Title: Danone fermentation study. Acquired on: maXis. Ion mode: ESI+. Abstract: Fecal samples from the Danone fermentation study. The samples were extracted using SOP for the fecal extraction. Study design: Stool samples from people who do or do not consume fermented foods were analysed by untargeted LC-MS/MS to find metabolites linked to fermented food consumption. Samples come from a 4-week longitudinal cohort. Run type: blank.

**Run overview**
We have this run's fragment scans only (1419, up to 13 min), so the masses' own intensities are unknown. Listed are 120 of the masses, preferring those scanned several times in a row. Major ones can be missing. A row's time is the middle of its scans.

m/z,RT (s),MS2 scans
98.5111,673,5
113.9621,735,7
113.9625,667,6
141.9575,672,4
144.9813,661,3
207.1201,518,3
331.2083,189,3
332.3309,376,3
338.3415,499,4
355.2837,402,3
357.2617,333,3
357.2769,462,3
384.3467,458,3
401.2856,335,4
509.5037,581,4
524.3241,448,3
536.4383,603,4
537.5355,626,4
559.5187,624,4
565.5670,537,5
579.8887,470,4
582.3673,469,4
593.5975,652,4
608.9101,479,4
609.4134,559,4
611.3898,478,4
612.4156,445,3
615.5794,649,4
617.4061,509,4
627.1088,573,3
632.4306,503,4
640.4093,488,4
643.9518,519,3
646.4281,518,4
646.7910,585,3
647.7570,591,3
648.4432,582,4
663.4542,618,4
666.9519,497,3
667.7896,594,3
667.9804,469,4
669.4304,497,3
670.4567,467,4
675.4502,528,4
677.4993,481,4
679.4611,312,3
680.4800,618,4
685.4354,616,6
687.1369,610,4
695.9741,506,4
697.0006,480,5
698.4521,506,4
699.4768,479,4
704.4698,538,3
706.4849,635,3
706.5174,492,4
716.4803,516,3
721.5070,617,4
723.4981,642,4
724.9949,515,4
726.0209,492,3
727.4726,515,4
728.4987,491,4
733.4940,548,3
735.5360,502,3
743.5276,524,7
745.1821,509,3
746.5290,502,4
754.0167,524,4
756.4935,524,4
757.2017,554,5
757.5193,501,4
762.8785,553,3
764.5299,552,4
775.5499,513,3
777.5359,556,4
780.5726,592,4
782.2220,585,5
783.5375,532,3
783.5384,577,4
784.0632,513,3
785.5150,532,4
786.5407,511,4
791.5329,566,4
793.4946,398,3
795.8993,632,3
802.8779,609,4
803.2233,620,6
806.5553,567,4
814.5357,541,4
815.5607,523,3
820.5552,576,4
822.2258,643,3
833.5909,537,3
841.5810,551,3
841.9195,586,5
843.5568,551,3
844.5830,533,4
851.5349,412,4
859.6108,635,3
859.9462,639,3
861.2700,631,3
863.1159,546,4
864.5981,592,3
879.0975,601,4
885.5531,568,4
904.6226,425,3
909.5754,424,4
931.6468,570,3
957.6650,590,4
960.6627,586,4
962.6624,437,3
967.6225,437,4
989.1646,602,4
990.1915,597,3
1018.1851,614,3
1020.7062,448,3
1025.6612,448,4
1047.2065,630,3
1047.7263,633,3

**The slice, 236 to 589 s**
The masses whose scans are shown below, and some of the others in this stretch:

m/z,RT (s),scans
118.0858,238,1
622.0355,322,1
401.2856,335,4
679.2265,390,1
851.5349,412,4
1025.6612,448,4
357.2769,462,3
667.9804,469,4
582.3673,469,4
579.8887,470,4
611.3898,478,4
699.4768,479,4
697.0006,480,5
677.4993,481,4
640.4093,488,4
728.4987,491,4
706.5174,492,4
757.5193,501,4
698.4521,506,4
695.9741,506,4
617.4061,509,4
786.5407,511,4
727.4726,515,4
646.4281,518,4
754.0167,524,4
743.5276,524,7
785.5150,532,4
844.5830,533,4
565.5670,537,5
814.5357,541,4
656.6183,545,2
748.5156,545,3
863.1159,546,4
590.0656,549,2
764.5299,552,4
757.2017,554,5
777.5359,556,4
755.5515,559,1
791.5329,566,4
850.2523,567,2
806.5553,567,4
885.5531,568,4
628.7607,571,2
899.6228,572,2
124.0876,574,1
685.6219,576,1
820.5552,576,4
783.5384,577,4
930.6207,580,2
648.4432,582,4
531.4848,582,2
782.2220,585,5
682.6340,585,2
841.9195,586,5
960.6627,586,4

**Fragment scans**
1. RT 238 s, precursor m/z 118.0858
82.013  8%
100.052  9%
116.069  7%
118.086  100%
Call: Ion formula probably C5H12NO2+.

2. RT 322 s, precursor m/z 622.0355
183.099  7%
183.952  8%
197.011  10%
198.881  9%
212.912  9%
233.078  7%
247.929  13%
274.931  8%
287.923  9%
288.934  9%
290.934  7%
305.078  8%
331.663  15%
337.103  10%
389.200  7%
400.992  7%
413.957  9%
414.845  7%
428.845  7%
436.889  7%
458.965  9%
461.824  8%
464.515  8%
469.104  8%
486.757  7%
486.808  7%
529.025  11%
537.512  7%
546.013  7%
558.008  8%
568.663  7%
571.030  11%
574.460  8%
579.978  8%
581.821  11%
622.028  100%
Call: Reads as inorganic or metal-containing ion. Confidence 0.65.

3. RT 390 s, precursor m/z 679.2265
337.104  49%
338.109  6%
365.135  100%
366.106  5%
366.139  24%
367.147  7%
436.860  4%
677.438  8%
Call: Candidate ion formulas, none certain: C36H36N2NaO10+ 0.09.

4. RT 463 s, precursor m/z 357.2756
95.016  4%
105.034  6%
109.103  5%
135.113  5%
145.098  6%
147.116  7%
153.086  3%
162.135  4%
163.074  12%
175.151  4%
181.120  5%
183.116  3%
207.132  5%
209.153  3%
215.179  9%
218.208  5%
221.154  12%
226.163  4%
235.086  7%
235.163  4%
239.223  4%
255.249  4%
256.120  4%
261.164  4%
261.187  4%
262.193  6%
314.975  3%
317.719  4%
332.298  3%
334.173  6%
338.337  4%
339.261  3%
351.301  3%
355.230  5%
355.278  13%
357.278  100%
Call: Low-mass fragments fit 147.116 C11H15+, 135.113 C5H15N2O2+.

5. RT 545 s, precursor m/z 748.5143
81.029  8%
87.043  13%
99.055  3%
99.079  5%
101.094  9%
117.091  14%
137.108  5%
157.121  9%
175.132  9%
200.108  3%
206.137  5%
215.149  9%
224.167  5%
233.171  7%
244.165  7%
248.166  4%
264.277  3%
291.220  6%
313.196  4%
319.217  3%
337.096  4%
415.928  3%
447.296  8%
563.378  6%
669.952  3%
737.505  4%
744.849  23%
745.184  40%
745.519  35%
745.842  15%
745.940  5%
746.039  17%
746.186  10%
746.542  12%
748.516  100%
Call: Low-mass fragments fit 137.108 C8H13N2+, 99.055 C4H7N2O+, 87.043 C4H7O2+.

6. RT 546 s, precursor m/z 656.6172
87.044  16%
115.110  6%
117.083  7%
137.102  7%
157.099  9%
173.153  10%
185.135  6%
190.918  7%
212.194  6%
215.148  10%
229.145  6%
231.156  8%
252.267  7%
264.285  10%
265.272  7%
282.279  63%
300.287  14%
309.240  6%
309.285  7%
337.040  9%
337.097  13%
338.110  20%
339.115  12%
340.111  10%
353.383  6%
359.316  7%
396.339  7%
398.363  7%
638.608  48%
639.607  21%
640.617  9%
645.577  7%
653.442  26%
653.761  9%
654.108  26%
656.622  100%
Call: A weak lead: Cer 40:0;O4, C40H81NO5, [M+H]+.

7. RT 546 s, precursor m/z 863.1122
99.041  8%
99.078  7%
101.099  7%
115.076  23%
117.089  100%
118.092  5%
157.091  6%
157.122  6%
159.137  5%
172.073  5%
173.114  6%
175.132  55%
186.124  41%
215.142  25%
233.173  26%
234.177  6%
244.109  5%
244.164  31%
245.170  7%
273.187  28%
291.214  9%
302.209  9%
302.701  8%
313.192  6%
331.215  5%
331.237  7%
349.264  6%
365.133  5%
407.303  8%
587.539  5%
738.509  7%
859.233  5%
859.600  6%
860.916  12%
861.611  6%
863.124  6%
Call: Low-mass fragments fit 157.122 C9H17O2+, 115.076 C6H11O2+.

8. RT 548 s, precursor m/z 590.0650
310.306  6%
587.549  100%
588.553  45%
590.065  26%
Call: Reads as inorganic or metal-containing ion. Confidence 0.80.

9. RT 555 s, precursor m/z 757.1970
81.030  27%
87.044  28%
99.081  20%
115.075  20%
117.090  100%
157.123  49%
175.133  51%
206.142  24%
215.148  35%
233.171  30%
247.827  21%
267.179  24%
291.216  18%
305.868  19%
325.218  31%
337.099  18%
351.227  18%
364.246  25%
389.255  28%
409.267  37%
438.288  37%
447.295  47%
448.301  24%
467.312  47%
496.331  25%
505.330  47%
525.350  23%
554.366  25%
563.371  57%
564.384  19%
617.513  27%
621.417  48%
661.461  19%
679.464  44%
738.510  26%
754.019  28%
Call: Low-mass fragments fit 157.123 C9H17O2+, 99.081 C6H11O+, 87.044 C4H7O2+.

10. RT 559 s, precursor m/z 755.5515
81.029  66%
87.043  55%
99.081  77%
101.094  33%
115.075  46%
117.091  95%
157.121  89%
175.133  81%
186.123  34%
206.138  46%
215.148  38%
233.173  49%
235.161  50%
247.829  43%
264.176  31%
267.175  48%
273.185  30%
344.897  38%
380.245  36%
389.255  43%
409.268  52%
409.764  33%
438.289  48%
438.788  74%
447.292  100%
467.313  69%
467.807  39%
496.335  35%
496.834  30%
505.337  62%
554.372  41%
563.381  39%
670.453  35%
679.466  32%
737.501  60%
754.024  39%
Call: Low-mass fragments fit 115.075 C6H11O2+, 99.081 C6H11O+, 87.043 C4H7O2+.

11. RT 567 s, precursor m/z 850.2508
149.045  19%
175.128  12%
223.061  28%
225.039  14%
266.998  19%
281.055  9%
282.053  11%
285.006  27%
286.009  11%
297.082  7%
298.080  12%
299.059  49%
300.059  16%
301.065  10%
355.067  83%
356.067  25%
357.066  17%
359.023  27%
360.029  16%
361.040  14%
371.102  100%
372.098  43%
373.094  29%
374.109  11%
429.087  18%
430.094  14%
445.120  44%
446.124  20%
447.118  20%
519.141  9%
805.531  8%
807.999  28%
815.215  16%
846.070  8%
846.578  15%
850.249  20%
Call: Reads as siloxane background ion. Confidence 0.95.

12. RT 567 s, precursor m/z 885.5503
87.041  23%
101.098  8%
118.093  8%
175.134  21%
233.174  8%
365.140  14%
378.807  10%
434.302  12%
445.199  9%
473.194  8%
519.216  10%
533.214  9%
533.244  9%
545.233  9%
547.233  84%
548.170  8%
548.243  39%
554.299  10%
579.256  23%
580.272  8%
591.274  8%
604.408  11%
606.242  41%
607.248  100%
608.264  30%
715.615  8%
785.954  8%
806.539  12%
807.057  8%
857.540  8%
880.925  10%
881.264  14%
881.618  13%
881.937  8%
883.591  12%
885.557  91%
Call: C55H73N4O6+; most likely C55H72N4O6 as [M+H]+. No structure assigned.

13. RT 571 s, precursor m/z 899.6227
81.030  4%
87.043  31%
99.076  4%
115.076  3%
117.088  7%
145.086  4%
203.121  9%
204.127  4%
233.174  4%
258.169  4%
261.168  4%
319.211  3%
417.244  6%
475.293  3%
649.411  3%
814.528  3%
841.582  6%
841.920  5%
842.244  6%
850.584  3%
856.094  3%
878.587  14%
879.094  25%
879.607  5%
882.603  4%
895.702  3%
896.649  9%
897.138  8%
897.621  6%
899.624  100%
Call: Low-mass fragments fit 145.086 C7H13O3+, 115.076 C6H11O2+.

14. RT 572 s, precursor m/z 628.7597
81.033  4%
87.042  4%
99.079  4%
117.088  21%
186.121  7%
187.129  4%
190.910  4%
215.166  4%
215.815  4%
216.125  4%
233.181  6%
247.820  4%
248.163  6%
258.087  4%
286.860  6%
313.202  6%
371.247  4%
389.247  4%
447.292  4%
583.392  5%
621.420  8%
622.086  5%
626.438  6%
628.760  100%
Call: Reads as inorganic or metal-containing ion. A better scan would help confirm this. Confidence 0.73.

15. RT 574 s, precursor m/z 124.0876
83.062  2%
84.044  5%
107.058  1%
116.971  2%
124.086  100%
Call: Ion formula probably C6H10N3+. A better scan would help confirm this.

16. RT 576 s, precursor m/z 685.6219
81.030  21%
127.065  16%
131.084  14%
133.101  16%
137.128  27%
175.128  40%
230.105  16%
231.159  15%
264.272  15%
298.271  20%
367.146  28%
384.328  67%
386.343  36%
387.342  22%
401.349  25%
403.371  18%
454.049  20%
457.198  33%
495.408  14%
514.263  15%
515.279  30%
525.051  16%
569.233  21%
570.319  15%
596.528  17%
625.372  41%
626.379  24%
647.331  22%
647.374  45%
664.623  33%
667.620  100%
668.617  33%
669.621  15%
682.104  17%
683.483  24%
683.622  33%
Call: Ion formula probably C44H81N2O3+. A better scan would help confirm this.

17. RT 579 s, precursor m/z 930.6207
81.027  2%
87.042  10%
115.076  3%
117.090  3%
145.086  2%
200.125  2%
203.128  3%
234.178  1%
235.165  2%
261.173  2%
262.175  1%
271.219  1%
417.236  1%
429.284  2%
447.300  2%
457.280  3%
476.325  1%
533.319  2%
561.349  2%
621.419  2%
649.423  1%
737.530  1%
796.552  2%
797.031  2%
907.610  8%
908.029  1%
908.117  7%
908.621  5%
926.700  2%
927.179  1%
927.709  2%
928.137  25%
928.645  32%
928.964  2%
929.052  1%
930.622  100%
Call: Low-mass fragments fit 145.086 C7H13O3+, 115.076 C6H11O2+.

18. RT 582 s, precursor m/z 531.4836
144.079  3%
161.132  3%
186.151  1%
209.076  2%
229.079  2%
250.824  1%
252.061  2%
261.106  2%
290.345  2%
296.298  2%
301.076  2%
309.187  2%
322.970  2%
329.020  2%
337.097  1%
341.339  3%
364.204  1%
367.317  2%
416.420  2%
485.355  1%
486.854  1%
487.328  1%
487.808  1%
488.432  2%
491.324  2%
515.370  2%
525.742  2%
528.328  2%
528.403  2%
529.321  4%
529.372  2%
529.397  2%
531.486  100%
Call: Ion formula probably C32H64N2NaO2+. This ion alone may not settle the call.

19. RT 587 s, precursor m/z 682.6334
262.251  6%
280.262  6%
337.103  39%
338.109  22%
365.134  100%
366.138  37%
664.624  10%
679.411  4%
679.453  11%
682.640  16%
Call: Composition C42H84NO5+; not identified further.

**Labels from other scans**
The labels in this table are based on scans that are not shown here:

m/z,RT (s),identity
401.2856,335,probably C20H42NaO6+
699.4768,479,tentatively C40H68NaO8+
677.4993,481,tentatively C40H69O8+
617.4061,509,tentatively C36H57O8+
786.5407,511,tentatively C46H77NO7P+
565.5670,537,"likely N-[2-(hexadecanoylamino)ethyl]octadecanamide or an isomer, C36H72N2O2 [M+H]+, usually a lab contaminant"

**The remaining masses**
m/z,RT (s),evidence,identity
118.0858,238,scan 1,tentatively C5H12NO2+
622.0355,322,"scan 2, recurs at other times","probably an inorganic or metal-containing ion (perhaps background, or a peak's tail)"
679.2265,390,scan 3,unassigned
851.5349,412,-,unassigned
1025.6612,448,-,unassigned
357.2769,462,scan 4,unassigned
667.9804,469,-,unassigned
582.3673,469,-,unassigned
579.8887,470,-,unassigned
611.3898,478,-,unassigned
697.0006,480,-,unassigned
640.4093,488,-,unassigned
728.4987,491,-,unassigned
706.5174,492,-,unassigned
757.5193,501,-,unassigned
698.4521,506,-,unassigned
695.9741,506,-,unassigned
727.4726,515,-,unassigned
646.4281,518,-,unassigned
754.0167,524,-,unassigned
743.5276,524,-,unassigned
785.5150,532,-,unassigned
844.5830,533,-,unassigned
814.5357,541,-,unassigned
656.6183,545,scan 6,"tentatively Cer 40:0;O4, C40H81NO5 [M+H]+"
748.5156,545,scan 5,unassigned
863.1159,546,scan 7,unassigned
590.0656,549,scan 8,probably an inorganic or metal-containing ion
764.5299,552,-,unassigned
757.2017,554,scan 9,unassigned
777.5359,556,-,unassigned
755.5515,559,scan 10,unassigned
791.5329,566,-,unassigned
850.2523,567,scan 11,probably a siloxane background ion
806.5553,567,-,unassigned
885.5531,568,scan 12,probably C55H72N4O6 [M+H]+
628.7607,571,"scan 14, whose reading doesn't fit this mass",unassigned
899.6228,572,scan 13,unassigned
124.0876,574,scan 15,tentatively C6H10N3+
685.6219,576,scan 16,tentatively C44H81N2O3+
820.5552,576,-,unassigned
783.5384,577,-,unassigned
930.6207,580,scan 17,unassigned
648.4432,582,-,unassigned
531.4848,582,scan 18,tentatively C32H64N2NaO2+
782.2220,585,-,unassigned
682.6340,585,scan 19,probably C42H84NO5+
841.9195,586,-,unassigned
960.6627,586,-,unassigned